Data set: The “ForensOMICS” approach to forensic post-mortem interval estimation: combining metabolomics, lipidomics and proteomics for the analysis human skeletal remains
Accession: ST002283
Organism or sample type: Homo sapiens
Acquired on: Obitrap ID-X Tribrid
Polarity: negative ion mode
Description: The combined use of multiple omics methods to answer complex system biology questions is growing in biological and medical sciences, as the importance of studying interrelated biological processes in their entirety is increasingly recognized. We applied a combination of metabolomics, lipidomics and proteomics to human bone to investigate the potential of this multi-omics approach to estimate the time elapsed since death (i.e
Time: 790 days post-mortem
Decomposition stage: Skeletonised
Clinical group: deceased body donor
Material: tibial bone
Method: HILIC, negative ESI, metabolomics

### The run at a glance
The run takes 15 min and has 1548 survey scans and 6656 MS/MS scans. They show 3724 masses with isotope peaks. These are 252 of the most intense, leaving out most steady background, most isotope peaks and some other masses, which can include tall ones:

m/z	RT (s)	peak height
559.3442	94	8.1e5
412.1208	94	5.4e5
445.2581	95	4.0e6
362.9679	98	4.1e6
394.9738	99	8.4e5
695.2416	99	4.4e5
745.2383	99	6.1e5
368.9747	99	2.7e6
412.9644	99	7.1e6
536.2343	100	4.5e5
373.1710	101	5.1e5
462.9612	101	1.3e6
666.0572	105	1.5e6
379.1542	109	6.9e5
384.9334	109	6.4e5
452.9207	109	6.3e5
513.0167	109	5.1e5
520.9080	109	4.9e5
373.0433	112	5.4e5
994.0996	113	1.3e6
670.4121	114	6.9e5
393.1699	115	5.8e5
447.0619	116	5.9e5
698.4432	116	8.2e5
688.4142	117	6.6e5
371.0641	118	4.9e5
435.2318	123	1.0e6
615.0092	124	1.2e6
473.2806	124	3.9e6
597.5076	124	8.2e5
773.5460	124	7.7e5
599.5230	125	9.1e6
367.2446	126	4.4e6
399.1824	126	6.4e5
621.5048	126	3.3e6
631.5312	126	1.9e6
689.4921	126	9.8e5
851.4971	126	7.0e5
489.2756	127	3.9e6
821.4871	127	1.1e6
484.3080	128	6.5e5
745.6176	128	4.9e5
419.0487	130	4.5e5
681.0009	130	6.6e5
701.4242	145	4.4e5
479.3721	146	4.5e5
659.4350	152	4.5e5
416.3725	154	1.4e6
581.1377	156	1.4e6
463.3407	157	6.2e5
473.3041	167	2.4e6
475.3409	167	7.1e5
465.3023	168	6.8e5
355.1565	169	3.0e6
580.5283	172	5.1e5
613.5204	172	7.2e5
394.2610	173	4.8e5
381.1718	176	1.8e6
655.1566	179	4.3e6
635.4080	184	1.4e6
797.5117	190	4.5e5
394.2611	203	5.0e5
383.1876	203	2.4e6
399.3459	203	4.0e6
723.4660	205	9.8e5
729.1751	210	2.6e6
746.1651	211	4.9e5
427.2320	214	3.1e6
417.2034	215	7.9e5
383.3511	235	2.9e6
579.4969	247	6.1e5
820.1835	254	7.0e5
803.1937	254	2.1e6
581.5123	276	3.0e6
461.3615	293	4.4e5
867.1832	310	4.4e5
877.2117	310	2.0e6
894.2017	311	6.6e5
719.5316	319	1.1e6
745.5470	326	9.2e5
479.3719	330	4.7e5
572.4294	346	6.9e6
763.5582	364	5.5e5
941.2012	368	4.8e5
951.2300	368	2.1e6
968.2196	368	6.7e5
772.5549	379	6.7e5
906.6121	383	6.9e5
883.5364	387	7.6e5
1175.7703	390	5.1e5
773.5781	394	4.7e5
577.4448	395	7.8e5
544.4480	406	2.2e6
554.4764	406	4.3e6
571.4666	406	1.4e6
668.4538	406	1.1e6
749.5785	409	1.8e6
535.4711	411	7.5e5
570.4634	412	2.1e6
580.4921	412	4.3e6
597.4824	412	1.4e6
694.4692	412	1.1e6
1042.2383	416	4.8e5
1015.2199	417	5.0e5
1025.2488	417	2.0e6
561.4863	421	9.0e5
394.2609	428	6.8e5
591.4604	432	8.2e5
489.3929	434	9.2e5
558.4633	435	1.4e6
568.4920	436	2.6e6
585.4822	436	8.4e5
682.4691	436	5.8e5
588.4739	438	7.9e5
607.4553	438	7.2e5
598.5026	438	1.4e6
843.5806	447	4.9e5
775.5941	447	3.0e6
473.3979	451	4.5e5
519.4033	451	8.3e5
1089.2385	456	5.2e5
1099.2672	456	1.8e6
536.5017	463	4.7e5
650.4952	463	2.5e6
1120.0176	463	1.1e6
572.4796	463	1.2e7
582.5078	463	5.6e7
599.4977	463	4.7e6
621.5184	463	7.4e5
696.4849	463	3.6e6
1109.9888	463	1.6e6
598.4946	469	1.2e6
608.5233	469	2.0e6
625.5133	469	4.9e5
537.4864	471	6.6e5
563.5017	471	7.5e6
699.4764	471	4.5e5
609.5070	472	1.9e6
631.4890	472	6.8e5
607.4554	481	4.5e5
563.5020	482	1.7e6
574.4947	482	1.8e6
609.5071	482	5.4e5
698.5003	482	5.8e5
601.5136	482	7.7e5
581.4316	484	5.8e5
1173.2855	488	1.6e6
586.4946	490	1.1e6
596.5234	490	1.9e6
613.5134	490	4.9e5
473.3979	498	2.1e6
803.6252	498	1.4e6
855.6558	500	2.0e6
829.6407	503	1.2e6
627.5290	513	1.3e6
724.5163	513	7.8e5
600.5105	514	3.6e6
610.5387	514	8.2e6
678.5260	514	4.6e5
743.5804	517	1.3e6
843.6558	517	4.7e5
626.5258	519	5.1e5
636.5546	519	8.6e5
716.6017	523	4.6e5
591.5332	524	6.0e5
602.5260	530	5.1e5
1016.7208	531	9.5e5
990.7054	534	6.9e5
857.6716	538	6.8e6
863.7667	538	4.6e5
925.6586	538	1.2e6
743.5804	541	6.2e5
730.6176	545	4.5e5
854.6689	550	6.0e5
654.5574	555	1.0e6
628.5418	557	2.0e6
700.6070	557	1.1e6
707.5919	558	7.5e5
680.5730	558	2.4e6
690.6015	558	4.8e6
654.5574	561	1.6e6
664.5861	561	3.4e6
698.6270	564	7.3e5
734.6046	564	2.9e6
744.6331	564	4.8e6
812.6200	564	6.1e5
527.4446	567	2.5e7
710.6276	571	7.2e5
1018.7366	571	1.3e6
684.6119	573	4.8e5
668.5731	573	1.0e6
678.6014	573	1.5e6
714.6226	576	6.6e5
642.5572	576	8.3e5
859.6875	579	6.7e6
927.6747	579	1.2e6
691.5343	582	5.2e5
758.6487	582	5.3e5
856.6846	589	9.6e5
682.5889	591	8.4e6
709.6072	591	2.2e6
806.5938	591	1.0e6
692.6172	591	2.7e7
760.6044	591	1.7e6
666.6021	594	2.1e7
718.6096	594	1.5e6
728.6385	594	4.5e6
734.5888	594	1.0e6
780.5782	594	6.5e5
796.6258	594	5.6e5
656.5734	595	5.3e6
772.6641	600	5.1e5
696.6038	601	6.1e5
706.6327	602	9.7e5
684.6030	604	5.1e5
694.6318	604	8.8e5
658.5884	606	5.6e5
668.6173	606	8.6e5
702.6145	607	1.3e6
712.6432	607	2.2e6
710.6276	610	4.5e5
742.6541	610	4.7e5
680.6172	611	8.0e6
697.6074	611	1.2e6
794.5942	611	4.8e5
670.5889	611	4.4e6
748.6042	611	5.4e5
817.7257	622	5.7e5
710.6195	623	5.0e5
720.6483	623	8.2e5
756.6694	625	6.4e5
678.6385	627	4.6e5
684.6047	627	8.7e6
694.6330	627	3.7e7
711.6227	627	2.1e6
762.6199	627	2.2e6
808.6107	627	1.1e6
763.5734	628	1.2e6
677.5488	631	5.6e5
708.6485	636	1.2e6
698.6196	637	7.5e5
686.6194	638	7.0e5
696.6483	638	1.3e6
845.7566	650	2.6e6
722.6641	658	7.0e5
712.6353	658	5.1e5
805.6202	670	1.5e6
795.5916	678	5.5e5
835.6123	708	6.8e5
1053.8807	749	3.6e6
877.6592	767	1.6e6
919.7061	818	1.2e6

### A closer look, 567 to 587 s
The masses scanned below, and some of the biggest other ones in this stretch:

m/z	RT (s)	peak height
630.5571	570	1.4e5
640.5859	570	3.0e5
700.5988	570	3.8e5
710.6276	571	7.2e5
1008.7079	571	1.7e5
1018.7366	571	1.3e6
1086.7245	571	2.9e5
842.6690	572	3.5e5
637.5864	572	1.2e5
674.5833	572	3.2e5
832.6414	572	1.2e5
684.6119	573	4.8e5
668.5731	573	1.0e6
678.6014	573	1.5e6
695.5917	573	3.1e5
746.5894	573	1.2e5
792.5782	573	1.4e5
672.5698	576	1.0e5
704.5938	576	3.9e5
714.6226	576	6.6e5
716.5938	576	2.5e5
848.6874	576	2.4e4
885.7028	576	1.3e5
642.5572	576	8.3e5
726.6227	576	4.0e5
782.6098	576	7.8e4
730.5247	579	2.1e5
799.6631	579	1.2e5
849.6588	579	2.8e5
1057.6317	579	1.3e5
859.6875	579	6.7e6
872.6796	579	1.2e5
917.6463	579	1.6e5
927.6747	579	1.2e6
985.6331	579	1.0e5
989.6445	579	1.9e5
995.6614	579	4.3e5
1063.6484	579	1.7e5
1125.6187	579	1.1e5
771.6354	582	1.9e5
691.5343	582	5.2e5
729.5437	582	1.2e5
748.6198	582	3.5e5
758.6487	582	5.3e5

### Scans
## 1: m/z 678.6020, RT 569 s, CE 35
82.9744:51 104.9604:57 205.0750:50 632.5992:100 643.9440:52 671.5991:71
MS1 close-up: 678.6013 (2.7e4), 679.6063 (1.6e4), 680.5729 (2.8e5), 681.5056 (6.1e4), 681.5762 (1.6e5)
Tentative composition C42H80NO5-. Much of the strong signal is not assigned to this ion.

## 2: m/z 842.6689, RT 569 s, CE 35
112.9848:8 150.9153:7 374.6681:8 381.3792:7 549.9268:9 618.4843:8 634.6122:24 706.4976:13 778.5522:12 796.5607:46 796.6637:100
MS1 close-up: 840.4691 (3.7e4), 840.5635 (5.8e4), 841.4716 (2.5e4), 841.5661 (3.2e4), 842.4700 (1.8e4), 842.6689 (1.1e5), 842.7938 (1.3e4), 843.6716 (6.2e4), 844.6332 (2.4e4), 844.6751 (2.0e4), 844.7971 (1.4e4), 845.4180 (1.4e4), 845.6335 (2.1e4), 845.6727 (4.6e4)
Composition C48H92NO10-; not identified further. This scan alone may not settle the call.
Peak formulas, by exact mass:
  634.6122: C41H80NO3-
  796.6637: C47H90NO8- (CH2O2 lost)

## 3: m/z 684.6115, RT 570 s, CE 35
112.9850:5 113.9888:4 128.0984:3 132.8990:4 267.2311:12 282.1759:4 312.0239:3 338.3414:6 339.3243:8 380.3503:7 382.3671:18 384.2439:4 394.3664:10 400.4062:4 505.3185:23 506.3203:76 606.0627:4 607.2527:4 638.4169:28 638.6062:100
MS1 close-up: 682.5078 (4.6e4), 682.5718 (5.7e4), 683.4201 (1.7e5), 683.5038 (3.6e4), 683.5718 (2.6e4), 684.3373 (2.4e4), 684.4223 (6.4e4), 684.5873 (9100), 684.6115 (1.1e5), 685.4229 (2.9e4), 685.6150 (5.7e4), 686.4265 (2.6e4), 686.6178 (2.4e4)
Composition C41H82NO6-; not identified further.
Peak formulas, by exact mass:
  267.2311: C17H31O2-
  338.3414: C22H44NO-
  339.3243: C22H43O2-
  380.3503: C24H46NO2-
  382.3671: C24H48NO2-
  394.3664: C25H48NO2-
  638.6062: C40H80NO4- (CH2O2 lost)

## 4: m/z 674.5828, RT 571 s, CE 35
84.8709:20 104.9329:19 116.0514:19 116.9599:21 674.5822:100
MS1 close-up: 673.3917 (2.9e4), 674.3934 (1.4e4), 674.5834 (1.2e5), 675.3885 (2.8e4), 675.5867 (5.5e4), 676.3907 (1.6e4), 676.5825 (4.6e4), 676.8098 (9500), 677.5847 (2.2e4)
Reads as inorganic or metal-containing ion.

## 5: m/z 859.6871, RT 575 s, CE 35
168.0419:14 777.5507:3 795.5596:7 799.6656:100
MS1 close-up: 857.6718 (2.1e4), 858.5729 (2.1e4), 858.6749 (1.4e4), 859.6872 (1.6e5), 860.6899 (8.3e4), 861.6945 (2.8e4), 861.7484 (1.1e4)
SM 42:1;O2, C47H95N2O6P, [M+HCOO]-; sphingomyelin by its class-specific fragments. Sum composition; the individual chains are not resolved.
Peak formulas, by exact mass:
  168.0419: C4H11NO4P-
  799.6656: C46H92N2O6P- (C2H4O2 lost)

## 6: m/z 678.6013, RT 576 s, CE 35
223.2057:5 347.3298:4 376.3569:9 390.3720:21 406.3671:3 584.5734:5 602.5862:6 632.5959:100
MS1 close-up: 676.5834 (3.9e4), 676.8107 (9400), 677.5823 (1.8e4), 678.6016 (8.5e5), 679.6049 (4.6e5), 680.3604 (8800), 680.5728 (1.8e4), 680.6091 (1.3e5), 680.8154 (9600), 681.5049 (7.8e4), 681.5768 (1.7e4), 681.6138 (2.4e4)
Composition C42H80NO5-; not identified further. Likely class: Sphingolipids.
Peak formulas, by exact mass:
  223.2057: C15H27O-
  376.3569: C25H46NO-
  390.3720: C26H48NO-
  584.5734: C40H74NO- (C2H6O4 lost)
  602.5862: C40H76NO2- (C2H4O3 lost)
  632.5959: C41H78NO3- (CH2O2 lost)

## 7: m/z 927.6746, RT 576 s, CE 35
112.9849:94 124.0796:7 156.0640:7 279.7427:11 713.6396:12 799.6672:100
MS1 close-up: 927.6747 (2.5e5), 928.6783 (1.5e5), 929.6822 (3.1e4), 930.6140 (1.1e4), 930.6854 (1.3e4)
Comes out with scan 5, and together they fit one molecule, C47H95N2O6P, as [M+HCOO]- there and [M+HCOO+HCOONa]- here. The ion is then C49H97N2NaO10P-.
Peak formulas, by exact mass:
  112.9849: C2H2NaO4-
  156.0640: C5H11NNaO3-

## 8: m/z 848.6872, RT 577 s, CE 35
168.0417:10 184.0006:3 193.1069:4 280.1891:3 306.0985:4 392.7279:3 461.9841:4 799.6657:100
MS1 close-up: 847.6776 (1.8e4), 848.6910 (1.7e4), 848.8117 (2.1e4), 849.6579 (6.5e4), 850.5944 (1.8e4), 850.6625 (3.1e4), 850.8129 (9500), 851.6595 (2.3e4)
A weak lead: SM 41:0;O2, C46H95N2O6P, [M+HCOO]-. The selected precursor is its M+1 isotope peak. The spectrum may be mixed.

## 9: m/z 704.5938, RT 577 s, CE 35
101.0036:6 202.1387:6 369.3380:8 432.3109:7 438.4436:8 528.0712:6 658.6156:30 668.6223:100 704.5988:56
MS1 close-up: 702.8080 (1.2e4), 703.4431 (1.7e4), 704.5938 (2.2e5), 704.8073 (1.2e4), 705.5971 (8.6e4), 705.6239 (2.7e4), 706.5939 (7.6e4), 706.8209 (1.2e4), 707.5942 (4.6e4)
Probably Cer 41:0;O4, C41H83NO5, as [M+Cl]-.
Peak formulas, by exact mass:
  369.3380: C23H45O3-
  668.6223: C41H82NO5- (HCl lost)
  704.5988: C41H83ClNO5- precursor

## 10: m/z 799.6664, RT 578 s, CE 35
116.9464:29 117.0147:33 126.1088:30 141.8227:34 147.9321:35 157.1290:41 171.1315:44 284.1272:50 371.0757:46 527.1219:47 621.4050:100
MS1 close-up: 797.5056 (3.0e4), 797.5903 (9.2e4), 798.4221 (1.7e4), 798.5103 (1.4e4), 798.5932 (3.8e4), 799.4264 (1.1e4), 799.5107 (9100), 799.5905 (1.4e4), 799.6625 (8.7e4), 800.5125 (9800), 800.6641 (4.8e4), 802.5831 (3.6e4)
Appears at about the same time as scan 5, whose fragments include this mass, so it may be a piece formed before the scan. From this scan alone: Composition C46H92N2O6P-; not identified further. This ion alone may not settle the call. Much of the strong signal is not assigned to this ion.

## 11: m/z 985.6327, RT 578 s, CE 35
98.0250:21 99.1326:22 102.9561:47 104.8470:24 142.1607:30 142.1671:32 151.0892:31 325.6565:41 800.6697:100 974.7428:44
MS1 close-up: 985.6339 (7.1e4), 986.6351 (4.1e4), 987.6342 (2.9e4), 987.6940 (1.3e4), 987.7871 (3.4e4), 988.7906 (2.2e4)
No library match. Formula: undetermined.

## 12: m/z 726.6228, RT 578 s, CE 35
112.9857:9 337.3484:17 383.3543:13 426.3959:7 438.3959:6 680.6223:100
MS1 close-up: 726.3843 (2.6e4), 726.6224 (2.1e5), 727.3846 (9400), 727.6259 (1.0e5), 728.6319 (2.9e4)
Composition C43H84NO7-; not identified further. Likely class: Sphingolipids.
Peak formulas, by exact mass:
  337.3484: C23H45O-
  426.3959: C26H52NO3-
  438.3959: C27H52NO3-
  680.6223: C42H82NO5- (CH2O2 lost)

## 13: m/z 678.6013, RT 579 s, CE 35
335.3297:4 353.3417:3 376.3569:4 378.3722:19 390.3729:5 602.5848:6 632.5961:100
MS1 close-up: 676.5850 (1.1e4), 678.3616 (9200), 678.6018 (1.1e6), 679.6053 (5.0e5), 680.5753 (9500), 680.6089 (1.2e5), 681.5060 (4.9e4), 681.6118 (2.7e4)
Composition C42H80NO5-; not identified further.
Peak formulas, by exact mass:
  378.3722: C25H48NO-
  390.3729: C26H48NO-
  602.5848: C40H76NO2- (C2H4O3 lost)
  632.5961: C41H78NO3- (CH2O2 lost)

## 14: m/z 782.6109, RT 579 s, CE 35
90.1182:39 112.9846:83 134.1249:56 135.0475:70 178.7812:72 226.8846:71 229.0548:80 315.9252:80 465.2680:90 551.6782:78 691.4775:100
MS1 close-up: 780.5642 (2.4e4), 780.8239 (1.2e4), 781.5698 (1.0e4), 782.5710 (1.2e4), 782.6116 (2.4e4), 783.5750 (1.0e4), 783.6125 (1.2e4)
Appears at about the same time as scan 9, and the two masses fit one molecule, C41H83NO5, as [M+Cl]- there and [M+CF3COO]- here. From this scan alone: Tentative composition C43H85NNaO9-. This ion alone may not settle the call. Much of the strong signal is not assigned to this ion.

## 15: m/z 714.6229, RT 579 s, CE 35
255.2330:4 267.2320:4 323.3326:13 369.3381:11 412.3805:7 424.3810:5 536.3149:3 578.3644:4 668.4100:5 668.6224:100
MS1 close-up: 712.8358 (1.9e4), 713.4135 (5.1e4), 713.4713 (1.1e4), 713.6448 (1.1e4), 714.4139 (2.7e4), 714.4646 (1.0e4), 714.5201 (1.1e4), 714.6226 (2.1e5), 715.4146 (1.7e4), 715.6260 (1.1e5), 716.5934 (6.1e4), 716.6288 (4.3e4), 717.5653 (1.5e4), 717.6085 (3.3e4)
Elutes with scan 9, and the two masses fit one molecule, C41H83NO5, as [M+Cl]- there and [M+HCOO]- here. That would make the ion C42H84NO7-.
Peak formulas, by exact mass:
  323.3326: C22H43O-
  369.3381: C23H45O3-
  412.3805: C25H50NO3-
  424.3810: C26H50NO3-
  668.6224: C41H82NO5- (CH2O2 lost)

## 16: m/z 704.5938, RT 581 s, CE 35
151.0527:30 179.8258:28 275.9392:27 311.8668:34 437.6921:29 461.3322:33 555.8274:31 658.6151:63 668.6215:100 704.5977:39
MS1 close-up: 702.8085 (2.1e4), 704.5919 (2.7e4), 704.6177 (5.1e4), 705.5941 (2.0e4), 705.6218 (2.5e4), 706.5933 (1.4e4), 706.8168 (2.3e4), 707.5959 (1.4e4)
Tentative composition C41H83ClNO5-. This scan alone may not settle the call. Much of the strong signal is not assigned to this ion. The spectrum may be mixed.

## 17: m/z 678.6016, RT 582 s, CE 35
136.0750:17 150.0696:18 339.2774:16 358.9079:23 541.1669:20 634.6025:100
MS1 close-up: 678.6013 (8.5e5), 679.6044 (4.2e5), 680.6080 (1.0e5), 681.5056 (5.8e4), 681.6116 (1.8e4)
Composition C42H80NO5-; not identified further. This scan alone may not settle the call.

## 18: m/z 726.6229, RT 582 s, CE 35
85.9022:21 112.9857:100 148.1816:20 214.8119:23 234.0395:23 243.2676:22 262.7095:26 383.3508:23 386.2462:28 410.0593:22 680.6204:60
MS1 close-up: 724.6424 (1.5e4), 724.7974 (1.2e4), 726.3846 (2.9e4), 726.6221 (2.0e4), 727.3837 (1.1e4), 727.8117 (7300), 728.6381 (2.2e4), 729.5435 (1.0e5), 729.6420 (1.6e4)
Tentative composition C43H84NO7-. Much of the strong signal is not assigned to this ion. The spectrum may be mixed.

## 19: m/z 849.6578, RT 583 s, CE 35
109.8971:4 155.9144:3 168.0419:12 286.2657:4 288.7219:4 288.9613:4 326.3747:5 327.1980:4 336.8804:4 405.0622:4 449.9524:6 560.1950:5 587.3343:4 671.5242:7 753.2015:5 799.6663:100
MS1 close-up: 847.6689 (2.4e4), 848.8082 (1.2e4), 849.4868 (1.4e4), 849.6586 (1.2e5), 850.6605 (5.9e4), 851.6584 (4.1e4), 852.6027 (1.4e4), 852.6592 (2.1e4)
Comes out with scan 5, and together they fit one molecule, C47H95N2O6P, as [M+HCOO]- there and [M+Cl]- here. A weak lead: SM 42:1;O2, C47H95N2O6P, [M+Cl]-.
Peak formulas, by exact mass:
  326.3747: C22H48N-

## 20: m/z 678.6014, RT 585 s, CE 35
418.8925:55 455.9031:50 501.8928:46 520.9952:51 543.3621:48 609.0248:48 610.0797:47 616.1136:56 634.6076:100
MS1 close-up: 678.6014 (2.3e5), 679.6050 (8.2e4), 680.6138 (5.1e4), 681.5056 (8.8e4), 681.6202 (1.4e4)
Tentative composition C42H80NO5-. This scan alone may not settle the call. Much of the strong signal is not assigned to this ion.

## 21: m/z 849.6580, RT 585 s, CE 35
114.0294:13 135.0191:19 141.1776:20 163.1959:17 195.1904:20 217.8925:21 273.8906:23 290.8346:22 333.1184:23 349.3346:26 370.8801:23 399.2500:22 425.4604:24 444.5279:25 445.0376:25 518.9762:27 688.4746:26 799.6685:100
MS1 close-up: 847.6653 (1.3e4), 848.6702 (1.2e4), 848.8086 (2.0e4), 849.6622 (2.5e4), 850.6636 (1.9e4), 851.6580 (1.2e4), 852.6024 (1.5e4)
Comes out with scan 5, and together they fit one molecule, C47H95N2O6P, as [M+HCOO]- there and [M+Cl]- here. That would make the ion C47H95ClN2O6P-.

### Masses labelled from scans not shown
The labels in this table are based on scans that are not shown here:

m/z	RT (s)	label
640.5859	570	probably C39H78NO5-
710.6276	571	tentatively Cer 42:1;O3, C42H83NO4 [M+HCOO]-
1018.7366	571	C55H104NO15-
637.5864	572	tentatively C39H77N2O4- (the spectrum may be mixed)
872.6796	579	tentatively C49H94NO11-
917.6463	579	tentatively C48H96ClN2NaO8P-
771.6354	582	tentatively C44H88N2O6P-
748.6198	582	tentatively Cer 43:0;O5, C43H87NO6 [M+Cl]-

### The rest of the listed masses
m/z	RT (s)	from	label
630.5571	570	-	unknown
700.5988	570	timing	probably [M+Cl]- of the molecule that gives 710.6276 (tentatively Cer 42:1;O3)
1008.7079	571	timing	probably [M+Cl]- of the molecule that gives 1018.7366 (C54H103NO13)
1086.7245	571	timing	probably [M+HCOO+HCOONa]- of the molecule that gives 1018.7366 (C54H103NO13)
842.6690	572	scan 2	probably C48H92NO10-
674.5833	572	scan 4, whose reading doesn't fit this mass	unknown
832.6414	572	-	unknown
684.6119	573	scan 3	C41H82NO6-
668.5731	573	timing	probably [M+Cl]- of the molecule that gives 678.6014 (tentatively C41H79NO3)
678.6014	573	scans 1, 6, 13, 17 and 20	tentatively C42H80NO5- (the spectrum may be mixed), which with 668.5731, 695.5917 and 746.5894 fits [M+HCOO]- of C41H79NO3
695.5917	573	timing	probably [M+NO3]- of the molecule that gives 678.6014 (tentatively C41H79NO3)
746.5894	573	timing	probably [M+HCOO+HCOONa]- of the molecule that gives 678.6014 (tentatively C41H79NO3)
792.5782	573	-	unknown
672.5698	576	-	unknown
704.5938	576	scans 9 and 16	likely Cer 41:0;O4, C41H83NO5 [M+Cl]-
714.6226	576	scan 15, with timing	probably [M+HCOO]- of the molecule that gives 704.5938 (likely Cer 41:0;O4)
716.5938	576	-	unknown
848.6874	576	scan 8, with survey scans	probably an isotope peak of 847.6862
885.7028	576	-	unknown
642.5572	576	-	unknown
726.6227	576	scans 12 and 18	C43H84NO7-
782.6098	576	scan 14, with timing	tentatively C43H85NNaO9- (the spectrum may be mixed), though it may just be [M+CF3COO]- of the molecule that gives 704.5938 (likely Cer 41:0;O4)
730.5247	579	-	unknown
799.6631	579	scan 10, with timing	C46H92N2O6P-, probably an in-source fragment of the molecule that gives 859.6875 (SM 42:1;O2)
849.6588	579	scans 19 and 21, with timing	probably [M+Cl]- of the molecule that gives 859.6875 (SM 42:1;O2)
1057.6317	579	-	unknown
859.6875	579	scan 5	SM 42:1;O2, C47H95N2O6P [M+HCOO]-
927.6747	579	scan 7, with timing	probably [M+HCOO+HCOONa]- of the molecule that gives 859.6875 (SM 42:1;O2)
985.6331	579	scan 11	unknown
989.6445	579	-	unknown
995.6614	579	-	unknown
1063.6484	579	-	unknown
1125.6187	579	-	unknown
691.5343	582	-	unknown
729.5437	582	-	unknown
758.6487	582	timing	probably [M+HCOO]- of the molecule that gives 748.6198 (tentatively Cer 43:0;O5)

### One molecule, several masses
- At 571 s, 2 masses probably come from one molecule, tentatively Cer 42:1;O3 (C42H83NO4): 710.6276 [M+HCOO]- and 700.5988 [M+Cl]-.
- At 571 s, 3 masses probably come from one molecule, C54H103NO13: 1018.7366 [M+HCOO]-, 1008.7079 [M+Cl]- and 1086.7245 [M+HCOO+HCOONa]-.
- At 573 s, 4 masses probably come from one molecule, C41H79NO3: 678.6014 [M+HCOO]-, 668.5731 [M+Cl]-, 695.5917 [M+NO3]- and 746.5894 [M+HCOO+HCOONa]-.
- At 576 s, 2 masses probably come from one molecule, likely Cer 41:0;O4 (C41H83NO5): 704.5938 [M+Cl]- and 714.6226 [M+HCOO]-.
- At 579 s, 4 masses probably come from one molecule, SM 42:1;O2 (C47H95N2O6P): 859.6875 [M+HCOO]-, 849.6588 [M+Cl]-, 927.6747 [M+HCOO+HCOONa]- and 799.6631 fragment.
- At 582 s, 2 masses probably come from one molecule, tentatively Cer 43:0;O5 (C43H87NO6): 748.6198 [M+Cl]- and 758.6487 [M+HCOO]-.